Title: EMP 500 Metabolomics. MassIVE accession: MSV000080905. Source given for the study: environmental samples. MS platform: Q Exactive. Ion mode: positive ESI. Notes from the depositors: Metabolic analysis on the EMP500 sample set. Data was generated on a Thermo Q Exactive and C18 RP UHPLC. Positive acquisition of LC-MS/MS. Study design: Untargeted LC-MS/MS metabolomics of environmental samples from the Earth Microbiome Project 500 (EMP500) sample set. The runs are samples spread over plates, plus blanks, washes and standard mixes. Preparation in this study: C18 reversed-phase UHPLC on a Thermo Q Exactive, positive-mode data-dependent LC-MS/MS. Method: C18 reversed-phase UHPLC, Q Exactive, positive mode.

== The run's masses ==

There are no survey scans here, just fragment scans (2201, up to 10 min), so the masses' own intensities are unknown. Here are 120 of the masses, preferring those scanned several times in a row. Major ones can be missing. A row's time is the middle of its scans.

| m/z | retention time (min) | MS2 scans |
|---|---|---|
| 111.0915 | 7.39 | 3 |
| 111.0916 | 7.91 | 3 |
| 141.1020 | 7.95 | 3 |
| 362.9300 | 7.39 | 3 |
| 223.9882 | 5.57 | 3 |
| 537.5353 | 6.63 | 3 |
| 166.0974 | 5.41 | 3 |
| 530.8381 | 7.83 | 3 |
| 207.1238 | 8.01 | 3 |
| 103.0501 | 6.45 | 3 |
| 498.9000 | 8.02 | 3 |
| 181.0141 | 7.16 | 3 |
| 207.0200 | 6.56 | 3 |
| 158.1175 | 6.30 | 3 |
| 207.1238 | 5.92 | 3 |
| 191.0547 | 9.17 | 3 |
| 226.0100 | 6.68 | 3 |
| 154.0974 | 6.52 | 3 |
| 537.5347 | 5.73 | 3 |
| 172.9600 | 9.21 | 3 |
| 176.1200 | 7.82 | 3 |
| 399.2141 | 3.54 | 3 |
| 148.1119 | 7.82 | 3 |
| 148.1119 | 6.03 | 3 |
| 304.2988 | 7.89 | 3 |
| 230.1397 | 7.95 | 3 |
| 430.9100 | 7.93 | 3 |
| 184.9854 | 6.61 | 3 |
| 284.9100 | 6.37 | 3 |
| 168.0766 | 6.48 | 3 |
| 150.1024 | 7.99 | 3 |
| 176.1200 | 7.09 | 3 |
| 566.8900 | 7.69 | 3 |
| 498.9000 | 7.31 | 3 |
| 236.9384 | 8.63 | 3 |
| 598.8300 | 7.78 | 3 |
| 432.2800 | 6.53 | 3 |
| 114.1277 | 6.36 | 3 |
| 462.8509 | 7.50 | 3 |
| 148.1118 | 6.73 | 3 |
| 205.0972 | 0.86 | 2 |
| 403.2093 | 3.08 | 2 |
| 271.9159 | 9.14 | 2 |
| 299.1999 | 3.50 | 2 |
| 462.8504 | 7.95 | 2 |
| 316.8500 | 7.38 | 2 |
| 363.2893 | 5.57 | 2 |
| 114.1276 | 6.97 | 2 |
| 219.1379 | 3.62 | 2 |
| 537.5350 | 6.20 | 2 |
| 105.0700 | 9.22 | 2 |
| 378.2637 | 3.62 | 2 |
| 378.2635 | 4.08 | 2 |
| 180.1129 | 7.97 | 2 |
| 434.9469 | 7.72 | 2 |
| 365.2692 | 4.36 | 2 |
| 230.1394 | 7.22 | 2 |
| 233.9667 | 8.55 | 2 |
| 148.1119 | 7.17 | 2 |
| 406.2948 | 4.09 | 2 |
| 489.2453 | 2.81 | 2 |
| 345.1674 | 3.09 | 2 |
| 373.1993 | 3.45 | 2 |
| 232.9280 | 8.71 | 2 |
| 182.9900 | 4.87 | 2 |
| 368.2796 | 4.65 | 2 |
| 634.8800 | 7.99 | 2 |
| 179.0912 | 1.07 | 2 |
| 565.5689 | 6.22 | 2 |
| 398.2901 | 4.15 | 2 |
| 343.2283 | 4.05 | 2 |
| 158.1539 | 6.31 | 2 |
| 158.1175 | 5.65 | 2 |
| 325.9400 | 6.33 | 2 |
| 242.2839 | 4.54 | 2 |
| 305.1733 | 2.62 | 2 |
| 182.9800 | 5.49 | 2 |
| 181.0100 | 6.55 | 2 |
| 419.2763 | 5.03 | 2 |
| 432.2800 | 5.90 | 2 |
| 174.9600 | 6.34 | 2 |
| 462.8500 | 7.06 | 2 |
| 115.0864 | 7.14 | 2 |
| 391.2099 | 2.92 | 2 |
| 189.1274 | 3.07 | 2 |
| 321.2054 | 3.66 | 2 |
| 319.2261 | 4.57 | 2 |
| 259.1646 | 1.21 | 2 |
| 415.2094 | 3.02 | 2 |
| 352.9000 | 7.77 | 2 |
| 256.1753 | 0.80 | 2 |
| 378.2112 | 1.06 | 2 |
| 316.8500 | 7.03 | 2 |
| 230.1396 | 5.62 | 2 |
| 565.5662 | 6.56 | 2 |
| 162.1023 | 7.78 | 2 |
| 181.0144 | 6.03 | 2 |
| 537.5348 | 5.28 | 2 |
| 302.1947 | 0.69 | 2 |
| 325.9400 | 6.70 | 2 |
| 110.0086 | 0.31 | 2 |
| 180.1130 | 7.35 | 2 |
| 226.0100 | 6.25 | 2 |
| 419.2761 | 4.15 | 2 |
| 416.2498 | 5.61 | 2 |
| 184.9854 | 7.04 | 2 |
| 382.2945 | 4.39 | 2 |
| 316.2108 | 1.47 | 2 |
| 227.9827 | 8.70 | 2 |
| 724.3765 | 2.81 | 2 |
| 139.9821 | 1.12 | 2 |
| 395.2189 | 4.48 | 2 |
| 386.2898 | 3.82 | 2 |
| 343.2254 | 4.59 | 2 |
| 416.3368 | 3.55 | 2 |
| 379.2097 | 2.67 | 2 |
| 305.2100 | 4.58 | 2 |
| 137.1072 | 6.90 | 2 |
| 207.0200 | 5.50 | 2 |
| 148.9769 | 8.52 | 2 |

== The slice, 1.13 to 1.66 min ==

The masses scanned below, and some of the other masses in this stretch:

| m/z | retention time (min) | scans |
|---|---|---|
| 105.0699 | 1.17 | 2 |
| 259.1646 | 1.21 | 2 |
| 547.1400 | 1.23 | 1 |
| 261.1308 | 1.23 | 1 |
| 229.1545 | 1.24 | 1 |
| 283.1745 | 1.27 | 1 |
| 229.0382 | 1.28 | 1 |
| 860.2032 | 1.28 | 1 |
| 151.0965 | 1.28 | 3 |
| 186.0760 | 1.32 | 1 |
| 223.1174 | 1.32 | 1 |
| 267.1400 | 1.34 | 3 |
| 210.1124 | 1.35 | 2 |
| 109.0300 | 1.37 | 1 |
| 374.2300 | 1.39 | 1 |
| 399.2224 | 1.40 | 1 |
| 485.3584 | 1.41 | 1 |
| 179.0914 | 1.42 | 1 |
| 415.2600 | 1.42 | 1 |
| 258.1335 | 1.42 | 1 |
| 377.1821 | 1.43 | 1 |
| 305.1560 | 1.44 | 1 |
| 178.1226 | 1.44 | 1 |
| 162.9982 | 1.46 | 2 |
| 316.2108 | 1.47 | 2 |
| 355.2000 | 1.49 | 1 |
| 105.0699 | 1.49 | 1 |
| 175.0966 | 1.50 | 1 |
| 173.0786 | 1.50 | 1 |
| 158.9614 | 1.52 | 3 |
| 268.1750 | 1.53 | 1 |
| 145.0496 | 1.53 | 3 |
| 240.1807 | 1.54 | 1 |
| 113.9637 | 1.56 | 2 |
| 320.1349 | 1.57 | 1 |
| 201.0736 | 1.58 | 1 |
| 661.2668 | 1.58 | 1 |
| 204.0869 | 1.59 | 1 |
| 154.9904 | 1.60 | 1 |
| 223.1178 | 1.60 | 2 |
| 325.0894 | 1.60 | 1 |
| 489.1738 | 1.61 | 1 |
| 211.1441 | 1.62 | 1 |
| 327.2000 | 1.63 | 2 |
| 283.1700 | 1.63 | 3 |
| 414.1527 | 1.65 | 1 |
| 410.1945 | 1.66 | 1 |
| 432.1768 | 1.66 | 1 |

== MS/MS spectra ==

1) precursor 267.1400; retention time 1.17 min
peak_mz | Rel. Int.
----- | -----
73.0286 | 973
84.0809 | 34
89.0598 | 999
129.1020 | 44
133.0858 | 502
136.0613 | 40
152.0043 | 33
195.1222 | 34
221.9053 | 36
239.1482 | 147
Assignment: Low-mass fragments fit 89.0598 C4H9O2+, 73.0286 C3H5O2+.

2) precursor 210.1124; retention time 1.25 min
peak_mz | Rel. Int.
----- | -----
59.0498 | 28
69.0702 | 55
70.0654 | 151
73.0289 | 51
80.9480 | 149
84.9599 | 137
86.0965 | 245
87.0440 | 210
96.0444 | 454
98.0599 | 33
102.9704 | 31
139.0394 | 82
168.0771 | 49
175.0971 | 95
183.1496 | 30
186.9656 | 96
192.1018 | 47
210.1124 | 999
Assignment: Ion C11H16NO3+, likely [M+H]+ of C11H15NO3; structure open.
Assigned peaks: m/z 210.1124 C11H16NO3+ (precursor); m/z 192.1018 C11H14NO2+; m/z 139.0394 C7H7O3+; m/z 98.0599 C5H8NO+; m/z 96.0444 C5H6NO+; m/z 87.0440 C4H7O2+; m/z 86.0965 C5H12N+; m/z 73.0289 C3H5O2+; m/z 70.0654 C4H8N+; m/z 69.0702 C5H9+; m/z 59.0498 C3H7O+

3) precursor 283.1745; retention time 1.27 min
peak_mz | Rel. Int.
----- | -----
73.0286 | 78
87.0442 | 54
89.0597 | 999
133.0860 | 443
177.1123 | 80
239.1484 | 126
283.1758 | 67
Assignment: C12H26O7, seen as [M+H]+. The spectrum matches Hexaethylene glycol, C(O)COCCOCCOCCOCCOCCO (MSI level 2). Class: Organic oxygen compounds / Organooxygen compounds.
Assigned peaks: m/z 283.1758 C12H27O7+ (precursor); m/z 239.1484 C10H23O6+; m/z 177.1123 C8H17O4+ from *CCOCCOCCOCCO; m/z 133.0860 C6H13O3+ from *CCOCCOCCO; m/z 89.0597 C4H9O2+ from *CCOCCO; m/z 87.0442 C4H7O2+

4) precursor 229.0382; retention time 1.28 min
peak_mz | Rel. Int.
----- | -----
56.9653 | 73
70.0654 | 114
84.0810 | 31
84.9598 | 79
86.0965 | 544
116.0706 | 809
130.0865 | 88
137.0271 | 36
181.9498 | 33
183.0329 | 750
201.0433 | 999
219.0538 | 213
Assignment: Ranked ion formulas (unconfirmed): C9H10ClN2O3+ 0.15. Mass differences fit CO to 201.0433, CH2O2 to 183.0329. Low-mass fragments fit 70.0654 C4H8N+.

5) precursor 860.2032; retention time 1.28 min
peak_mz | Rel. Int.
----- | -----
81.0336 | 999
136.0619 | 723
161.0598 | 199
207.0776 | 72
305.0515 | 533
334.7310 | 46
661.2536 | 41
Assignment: [M+H]+ of C30H39N9O17P2; a weak lead is Cc1cn(C2CC(O)C(COP(=O)(O)OC3CC(n4cc(C)c(=O)[nH]c4=O)OC3COP(=O)(O)OC3CC(n4cnc5c(N)ncnc54)OC3CO)O2)c(=O)[nH]c1=O or something close to it. Likely class: Pyrimidine nucleotides.
Assigned peaks: m/z 136.0619 C5H6N5+; m/z 81.0336 C5H5O+
Structure candidates for C30H39N9O17P2 [M+H]+, most likely first: Cc1cn(C2CC(O)C(COP(=O)(O)OC3CC(n4cc(C)c(=O)[nH]c4=O)OC3COP(=O)(O)OC3CC(n4cnc5c(N)ncnc54)OC3CO)O2)c(=O)[nH]c1=O (0.23); Cc1cn(C2CC(OP(=O)(O)OCC3OC(n4cc(C)c(=O)[nH]c4=O)CC3OP(=O)(O)OCC3OC(n4cnc5c(N)ncnc54)CC3O)C(CO)O2)c(=O)[nH]c1=O (0.18); Cc1cn(C2CC(O)C(COP(=O)(O)OC3CC(n4cnc5c(N)ncnc54)OC3COP(=O)(O)OC3CC(n4cc(C)c(=O)[nH]c4=O)OC3CO)O2)c(=O)[nH]c1=O (0.16); not listed (0.43)

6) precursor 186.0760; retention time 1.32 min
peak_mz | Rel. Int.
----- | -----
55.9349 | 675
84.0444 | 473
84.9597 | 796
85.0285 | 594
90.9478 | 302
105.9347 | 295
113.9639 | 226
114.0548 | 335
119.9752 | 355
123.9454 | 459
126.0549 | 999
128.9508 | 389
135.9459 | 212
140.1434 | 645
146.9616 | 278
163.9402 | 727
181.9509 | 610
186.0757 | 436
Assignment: The ion is C8H12NO4+. This scan alone may not settle the call. Much of the strong signal is not assigned to this ion.

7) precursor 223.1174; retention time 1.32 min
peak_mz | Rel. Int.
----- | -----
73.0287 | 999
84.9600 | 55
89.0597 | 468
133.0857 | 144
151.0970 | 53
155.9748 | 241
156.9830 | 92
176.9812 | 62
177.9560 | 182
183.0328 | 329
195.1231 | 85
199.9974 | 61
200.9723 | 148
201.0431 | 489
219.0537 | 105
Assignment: Tentatively 2-[2-[2-(2-hydroxyethoxy)ethoxy]ethoxy]ethyl formate, O=COCCOCCOCCOCCO (C9H18O6, [M+H]+). Likely class: Carboxylic acids and derivatives.
Assigned peaks: m/z 195.1231 C8H19O5+; m/z 151.0970 C6H15O4+; m/z 133.0857 C6H13O3+; m/z 89.0597 C4H9O2+; m/z 73.0287 C3H5O2+
Structure candidates for C9H18O6 [M+H]+, most likely first: 2-[2-[2-(2-hydroxyethoxy)ethoxy]ethoxy]ethyl formate, O=COCCOCCOCCOCCO (0.52); not listed (0.48)

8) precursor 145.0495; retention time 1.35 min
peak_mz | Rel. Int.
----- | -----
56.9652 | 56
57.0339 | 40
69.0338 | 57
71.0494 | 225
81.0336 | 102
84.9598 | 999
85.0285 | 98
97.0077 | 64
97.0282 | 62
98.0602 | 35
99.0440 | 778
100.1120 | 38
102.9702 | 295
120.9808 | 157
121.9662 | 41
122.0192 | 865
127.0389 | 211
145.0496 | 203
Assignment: Best ion formula, uncertain: C6H9O4+. Much of the strong signal is not assigned to this ion.

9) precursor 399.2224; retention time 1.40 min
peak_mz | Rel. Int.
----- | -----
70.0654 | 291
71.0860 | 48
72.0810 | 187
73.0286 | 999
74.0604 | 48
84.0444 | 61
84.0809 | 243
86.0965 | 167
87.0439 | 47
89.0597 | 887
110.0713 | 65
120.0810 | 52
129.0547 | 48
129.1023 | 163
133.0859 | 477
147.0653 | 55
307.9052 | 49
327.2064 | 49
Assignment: Low-mass fragments fit 133.0859 C6H13O3+, 129.1023 C6H13N2O+, 120.0810 C8H10N+, 110.0713 C5H8N3+, 89.0597 C4H9O2+, 86.0965 C5H12N+, 84.0809 C5H10N+, 84.0444 C4H6NO+, 73.0286 C3H5O2+, 72.0810 C4H10N+, 70.0654 C4H8N+.

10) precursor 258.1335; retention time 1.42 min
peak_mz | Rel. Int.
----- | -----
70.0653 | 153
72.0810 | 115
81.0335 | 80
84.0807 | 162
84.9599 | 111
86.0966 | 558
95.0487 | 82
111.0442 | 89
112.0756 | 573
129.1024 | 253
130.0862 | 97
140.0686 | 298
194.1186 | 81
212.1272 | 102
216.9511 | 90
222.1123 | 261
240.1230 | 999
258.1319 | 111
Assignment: Ion C12H20NO5+, likely [M+H]+ of C12H19NO5; structure open.
Assigned peaks: m/z 258.1319 C12H20NO5+ (precursor); m/z 240.1230 C12H18NO4+; m/z 222.1123 C12H16NO3+; m/z 212.1272 C11H18NO3+; m/z 130.0862 C6H12NO2+; m/z 112.0756 C6H10NO+; m/z 111.0442 C6H7O2+; m/z 95.0487 C6H7O+; m/z 86.0966 C5H12N+; m/z 84.0807 C5H10N+; m/z 81.0335 C5H5O+; m/z 72.0810 C4H10N+; m/z 70.0653 C4H8N+

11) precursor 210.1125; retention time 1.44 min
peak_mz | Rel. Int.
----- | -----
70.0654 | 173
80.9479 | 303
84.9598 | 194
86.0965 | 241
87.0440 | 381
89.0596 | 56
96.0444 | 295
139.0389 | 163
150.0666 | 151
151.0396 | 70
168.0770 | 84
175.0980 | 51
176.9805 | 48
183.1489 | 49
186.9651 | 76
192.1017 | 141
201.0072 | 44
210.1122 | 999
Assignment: Best ion formula, uncertain: C11H16NO3+.
Assigned peaks: m/z 210.1122 C11H16NO3+ (precursor); m/z 192.1017 C11H14NO2+; m/z 151.0396 C8H7O3+; m/z 150.0666 C9H10O2+•; m/z 139.0389 C7H7O3+; m/z 96.0444 C5H6NO+; m/z 87.0440 C4H7O2+; m/z 86.0965 C5H12N+; m/z 70.0654 C4H8N+

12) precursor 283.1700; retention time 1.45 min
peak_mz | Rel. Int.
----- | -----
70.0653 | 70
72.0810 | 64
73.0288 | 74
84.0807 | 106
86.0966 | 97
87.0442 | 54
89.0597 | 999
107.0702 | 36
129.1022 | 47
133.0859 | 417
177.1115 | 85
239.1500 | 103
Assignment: Low-mass fragments fit 133.0859 C6H13O3+, 89.0597 C4H9O2+, 87.0442 C4H7O2+, 86.0966 C5H12N+, 84.0807 C5H10N+, 73.0288 C3H5O2+, 72.0810 C4H10N+, 70.0653 C4H8N+.

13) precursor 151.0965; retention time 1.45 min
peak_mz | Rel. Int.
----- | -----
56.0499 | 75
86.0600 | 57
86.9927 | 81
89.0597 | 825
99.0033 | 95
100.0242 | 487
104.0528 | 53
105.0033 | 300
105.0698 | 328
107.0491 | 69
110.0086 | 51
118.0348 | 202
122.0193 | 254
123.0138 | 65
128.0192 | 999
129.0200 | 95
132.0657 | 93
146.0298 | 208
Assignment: Ion C6H15O4+, likely [M+H]+ of C6H14O4; structure open. Much of the strong signal is not assigned to this ion.

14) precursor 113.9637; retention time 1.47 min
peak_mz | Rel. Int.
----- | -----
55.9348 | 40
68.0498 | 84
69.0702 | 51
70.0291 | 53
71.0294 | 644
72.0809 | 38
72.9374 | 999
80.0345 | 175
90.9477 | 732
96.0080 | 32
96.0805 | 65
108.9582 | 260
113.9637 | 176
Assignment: Reads as iron adduct ion (FeC2H4NO+).

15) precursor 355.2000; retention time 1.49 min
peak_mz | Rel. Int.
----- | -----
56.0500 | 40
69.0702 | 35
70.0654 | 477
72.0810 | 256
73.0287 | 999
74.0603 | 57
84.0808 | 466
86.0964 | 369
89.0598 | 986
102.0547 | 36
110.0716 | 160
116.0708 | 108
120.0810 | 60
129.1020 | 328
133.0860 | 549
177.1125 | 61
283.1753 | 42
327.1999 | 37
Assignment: Low-mass fragments fit 133.0860 C6H13O3+, 120.0810 C8H10N+, 116.0708 C5H10NO2+, 89.0598 C4H9O2+, 86.0964 C5H12N+, 84.0808 C5H10N+, 74.0603 C3H8NO+, 73.0287 C3H5O2+, 72.0810 C4H10N+, 70.0654 C4H8N+.

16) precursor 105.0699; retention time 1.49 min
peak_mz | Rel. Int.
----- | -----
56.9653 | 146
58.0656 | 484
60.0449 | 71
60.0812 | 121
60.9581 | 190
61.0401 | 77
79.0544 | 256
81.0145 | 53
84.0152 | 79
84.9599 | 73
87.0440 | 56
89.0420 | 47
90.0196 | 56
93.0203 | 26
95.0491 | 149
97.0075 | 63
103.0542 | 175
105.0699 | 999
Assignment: Best ion formula, uncertain: C8H9+. Possibly formed in the source.

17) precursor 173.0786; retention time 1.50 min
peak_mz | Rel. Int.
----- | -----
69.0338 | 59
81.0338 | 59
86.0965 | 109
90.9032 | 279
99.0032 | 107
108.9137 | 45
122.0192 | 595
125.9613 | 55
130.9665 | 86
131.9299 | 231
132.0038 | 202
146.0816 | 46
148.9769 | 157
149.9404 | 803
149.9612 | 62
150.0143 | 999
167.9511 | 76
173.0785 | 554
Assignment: Unknown.

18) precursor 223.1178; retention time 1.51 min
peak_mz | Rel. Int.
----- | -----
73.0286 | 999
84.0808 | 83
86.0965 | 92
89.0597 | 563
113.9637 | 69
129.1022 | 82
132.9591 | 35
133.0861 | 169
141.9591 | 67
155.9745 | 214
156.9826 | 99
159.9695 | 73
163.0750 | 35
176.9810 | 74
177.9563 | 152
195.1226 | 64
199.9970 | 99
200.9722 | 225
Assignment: Ion C9H19O6+, likely [M+H]+ of C9H18O6; structure open. Likely class: Carboxylic acids and derivatives.
Assigned peaks: m/z 195.1226 C8H19O5+; m/z 133.0861 C6H13O3+; m/z 89.0597 C4H9O2+; m/z 73.0286 C3H5O2+
Structure candidates for C9H18O6 [M+H]+, most likely first: 2-[2-[2-(2-hydroxyethoxy)ethoxy]ethoxy]ethyl formate, O=COCCOCCOCCOCCO (0.62); not listed (0.38)

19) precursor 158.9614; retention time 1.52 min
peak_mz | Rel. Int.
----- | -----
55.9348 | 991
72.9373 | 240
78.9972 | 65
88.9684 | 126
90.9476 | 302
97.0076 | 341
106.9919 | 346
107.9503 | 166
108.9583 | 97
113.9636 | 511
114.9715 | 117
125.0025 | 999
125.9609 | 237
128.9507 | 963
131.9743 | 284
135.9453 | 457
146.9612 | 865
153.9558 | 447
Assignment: Likely salt cluster ion.

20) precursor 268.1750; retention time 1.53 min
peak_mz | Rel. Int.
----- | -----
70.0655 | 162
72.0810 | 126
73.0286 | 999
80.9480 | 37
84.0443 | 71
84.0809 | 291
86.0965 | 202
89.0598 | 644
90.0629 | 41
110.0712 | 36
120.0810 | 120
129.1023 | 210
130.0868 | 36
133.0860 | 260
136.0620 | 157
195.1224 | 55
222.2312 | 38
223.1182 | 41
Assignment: The ion is C11H26NO6+.
Assigned peaks: m/z 223.1182 C9H19O6+; m/z 195.1224 C8H19O5+; m/z 133.0860 C6H13O3+; m/z 89.0598 C4H9O2+; m/z 73.0286 C3H5O2+

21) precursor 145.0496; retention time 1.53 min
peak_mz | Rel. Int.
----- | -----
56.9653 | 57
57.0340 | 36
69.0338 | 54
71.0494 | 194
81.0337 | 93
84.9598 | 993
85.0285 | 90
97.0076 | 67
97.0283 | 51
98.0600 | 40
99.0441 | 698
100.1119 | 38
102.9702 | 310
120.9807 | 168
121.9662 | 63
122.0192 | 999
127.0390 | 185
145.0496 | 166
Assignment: Best ion formula, uncertain: C6H9O4+. Much of the strong signal is not assigned to this ion.

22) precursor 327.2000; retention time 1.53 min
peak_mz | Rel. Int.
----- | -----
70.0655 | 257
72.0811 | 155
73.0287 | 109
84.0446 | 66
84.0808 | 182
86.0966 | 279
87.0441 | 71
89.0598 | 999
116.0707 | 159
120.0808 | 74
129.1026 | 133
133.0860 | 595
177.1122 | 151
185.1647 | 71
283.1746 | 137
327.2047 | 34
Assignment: Low-mass fragments fit 133.0860 C6H13O3+, 129.1026 C6H13N2O+, 120.0808 C8H10N+, 116.0707 C5H10NO2+, 89.0598 C4H9O2+, 87.0441 C4H7O2+, 86.0966 C5H12N+, 84.0808 C5H10N+, 84.0446 C4H6NO+, 73.0287 C3H5O2+, 72.0811 C4H10N+, 70.0655 C4H8N+.

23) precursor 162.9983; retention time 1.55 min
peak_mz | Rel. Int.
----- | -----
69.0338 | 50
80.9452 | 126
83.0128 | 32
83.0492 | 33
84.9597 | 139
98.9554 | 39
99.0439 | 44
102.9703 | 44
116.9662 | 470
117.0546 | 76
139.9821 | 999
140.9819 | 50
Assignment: Likely inorganic or metal-containing ion. This scan alone may not settle the call.

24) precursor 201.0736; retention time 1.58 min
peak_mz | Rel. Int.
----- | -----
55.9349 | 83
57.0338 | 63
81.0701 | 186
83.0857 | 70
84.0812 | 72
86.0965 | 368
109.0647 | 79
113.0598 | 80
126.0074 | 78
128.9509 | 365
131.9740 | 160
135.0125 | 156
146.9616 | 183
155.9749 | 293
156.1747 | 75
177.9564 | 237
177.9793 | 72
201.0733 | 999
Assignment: Likely inorganic or metal-containing ion. This scan alone may not settle the call.

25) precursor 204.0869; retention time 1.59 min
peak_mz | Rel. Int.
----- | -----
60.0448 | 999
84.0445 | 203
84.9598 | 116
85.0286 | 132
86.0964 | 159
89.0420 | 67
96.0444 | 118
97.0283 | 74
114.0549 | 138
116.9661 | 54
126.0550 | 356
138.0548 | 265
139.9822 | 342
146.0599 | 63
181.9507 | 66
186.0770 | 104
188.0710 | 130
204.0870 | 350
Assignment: The ion is C8H14NO5+.
Assigned peaks: m/z 204.0870 C8H14NO5+ (precursor); m/z 186.0770 C8H12NO4+; m/z 138.0548 C7H8NO2+; m/z 126.0550 C6H8NO2+; m/z 114.0549 C5H8NO2+; m/z 97.0283 C5H5O2+; m/z 96.0444 C5H6NO+; m/z 86.0964 C5H12N+; m/z 85.0286 C4H5O2+; m/z 84.0445 C4H6NO+; m/z 60.0448 C2H6NO+
Structure candidates, most likely first: CC1=NC2C(O1)OC(CO)C(O)C2O as [M+H]+ (0.08); N-acetylglucosamine, CC(=O)NC1C(O)OC(CO)C(O)C1O as [M+H-H2O]+ (0.06); N-Acetyl-glucopyranosylamine, CC(=O)NC1OC(CO)C(O)C(O)C1O as [M+H-H2O]+ (0.04); not listed (0.82)

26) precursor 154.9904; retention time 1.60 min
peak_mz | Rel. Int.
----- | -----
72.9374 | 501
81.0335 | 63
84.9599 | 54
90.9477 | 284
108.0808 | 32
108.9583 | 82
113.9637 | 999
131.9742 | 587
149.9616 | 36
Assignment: Likely inorganic or metal-containing ion.

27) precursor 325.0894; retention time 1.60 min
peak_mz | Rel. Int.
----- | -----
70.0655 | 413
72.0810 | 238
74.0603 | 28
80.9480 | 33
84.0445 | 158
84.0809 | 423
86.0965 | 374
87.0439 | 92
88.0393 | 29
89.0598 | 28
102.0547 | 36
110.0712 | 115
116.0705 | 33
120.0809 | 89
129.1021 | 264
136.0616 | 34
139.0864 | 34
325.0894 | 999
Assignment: Low-mass fragments fit 120.0809 C8H10N+, 116.0705 C5H10NO2+, 110.0712 C5H8N3+, 102.0547 C4H8NO2+, 89.0598 C4H9O2+, 88.0393 C3H6NO2+, 87.0439 C4H7O2+, 86.0965 C5H12N+, 84.0809 C5H10N+, 84.0445 C4H6NO+, 74.0603 C3H8NO+, 72.0810 C4H10N+, 70.0655 C4H8N+.

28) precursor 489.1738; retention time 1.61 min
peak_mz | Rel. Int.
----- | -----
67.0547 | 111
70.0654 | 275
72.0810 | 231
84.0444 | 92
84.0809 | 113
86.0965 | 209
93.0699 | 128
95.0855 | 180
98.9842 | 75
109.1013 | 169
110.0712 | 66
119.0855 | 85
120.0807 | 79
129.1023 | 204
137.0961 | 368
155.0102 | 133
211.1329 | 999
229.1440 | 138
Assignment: Low-mass fragments fit 137.0961 C9H13O+, 129.1023 C6H13N2O+, 120.0807 C8H10N+, 119.0855 C9H11+, 110.0712 C5H8N3+, 109.1013 C8H13+, 95.0855 C7H11+, 93.0699 C7H9+, 86.0965 C5H12N+, 84.0809 C5H10N+, 84.0444 C4H6NO+, 72.0810 C4H10N+, 70.0654 C4H8N+, 67.0547 C5H7+.

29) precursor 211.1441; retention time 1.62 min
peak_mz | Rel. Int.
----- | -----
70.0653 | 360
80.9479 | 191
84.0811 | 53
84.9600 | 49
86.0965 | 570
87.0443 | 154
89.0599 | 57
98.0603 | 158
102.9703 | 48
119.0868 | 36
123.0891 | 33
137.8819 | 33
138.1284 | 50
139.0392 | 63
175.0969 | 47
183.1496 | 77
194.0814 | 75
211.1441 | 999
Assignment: The ion is C11H19N2O2+. Likely class: Carboxylic acids and derivatives.
Assigned peaks: m/z 211.1441 C11H19N2O2+ (precursor); m/z 183.1496 C10H19N2O+; m/z 138.1284 C9H16N+; m/z 98.0603 C5H8NO+; m/z 87.0443 C4H7O2+; m/z 86.0965 C5H12N+; m/z 84.0811 C5H10N+; m/z 70.0653 C4H8N+
Structure candidates for C11H18N2O2 [M+H]+, most likely first: Cyclo(proline-leucine), CC(C)CC1NC(=O)C2CCCN2C1=O (0.29); not listed (0.71)

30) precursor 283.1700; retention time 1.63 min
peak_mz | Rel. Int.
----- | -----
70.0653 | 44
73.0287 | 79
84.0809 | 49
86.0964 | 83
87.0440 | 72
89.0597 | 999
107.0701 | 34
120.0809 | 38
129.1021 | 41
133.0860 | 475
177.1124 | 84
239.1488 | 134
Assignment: Low-mass fragments fit 133.0860 C6H13O3+, 89.0597 C4H9O2+, 87.0440 C4H7O2+, 86.0964 C5H12N+, 73.0287 C3H5O2+.

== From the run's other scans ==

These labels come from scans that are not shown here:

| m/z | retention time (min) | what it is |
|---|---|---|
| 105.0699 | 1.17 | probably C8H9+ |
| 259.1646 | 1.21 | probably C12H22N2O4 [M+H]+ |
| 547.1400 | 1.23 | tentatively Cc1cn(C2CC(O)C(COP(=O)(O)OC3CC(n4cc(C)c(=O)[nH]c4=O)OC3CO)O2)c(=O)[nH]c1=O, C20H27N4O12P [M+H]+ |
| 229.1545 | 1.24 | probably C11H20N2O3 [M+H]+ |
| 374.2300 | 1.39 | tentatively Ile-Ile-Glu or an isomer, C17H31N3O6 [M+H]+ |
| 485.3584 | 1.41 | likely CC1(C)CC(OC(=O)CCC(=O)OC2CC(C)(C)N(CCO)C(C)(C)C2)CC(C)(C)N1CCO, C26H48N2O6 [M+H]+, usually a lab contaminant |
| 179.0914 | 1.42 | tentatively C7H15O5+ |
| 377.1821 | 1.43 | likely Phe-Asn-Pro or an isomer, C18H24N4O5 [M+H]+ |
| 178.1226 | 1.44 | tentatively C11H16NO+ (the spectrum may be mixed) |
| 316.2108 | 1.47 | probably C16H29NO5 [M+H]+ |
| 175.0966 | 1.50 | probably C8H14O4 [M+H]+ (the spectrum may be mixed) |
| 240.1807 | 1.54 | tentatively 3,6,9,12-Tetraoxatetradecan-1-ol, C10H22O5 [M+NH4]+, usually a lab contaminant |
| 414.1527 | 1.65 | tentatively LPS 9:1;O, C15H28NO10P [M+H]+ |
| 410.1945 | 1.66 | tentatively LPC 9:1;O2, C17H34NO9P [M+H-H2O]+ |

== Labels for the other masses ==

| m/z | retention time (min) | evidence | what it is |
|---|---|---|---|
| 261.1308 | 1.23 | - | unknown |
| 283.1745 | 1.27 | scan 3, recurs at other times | putatively Hexaethylene glycol, C12H26O7 [M+H]+, usually a lab contaminant (perhaps background, or a peak's tail) |
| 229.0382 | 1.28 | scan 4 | unknown |
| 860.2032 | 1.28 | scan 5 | tentatively Cc1cn(C2CC(O)C(COP(=O)(O)OC3CC(n4cc(C)c(=O)[nH]c4=O)OC3COP(=O)(O)OC3CC(n4cnc5c(N)ncnc54)OC3CO)O2)c(=O)[nH]c1=O or an isomer, C30H39N9O17P2 [M+H]+ |
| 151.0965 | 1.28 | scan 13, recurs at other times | probably C6H14O4 [M+H]+ (the spectrum may be mixed) (perhaps background, or a peak's tail) |
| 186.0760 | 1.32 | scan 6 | probably C8H12NO4+ (the spectrum may be mixed) |
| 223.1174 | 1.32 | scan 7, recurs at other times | tentatively 2-[2-[2-(2-hydroxyethoxy)ethoxy]ethoxy]ethyl formate, C9H18O6 [M+H]+, usually a lab contaminant (perhaps background, or a peak's tail) |
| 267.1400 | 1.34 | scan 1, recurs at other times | unknown (perhaps background, or a peak's tail) |
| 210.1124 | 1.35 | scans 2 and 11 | probably C11H15NO3 [M+H]+ |
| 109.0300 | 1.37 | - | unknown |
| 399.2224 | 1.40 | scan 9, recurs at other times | unknown (perhaps background, or a peak's tail) |
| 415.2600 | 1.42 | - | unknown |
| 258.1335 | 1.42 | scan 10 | probably C12H19NO5 [M+H]+ |
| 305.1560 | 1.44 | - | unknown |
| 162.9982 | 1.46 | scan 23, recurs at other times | probably an inorganic or metal-containing ion (perhaps background, or a peak's tail) |
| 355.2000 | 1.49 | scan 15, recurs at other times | unknown (perhaps background, or a peak's tail) |
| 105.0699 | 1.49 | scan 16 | tentatively C8H9+ |
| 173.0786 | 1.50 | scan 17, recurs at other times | unknown (perhaps background, or a peak's tail) |
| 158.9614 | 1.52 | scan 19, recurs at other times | probably a salt cluster ion (perhaps background, or a peak's tail) |
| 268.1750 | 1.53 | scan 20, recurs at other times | C11H26NO6+ (perhaps background, or a peak's tail) |
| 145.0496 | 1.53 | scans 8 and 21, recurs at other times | tentatively C6H9O4+ (the spectrum may be mixed) (perhaps background, or a peak's tail) |
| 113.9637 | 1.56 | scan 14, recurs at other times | probably an iron adduct ion (perhaps background, or a peak's tail) |
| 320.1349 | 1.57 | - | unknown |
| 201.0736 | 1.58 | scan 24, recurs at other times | probably an inorganic or metal-containing ion (perhaps background, or a peak's tail) |
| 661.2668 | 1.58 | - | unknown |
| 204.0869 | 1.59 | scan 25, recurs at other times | C8H14NO5+ (perhaps background, or a peak's tail) |
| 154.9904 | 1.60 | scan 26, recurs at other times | probably an inorganic or metal-containing ion (perhaps background, or a peak's tail) |
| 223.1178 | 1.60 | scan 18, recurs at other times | probably C9H18O6 [M+H]+ (perhaps background, or a peak's tail) |
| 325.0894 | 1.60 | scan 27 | unknown |
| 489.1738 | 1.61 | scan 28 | unknown |
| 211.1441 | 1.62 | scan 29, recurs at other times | C11H19N2O2+ (perhaps background, or a peak's tail) |
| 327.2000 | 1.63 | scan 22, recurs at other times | unknown (perhaps background, or a peak's tail) |
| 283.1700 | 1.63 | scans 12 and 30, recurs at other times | unknown (perhaps background, or a peak's tail) |
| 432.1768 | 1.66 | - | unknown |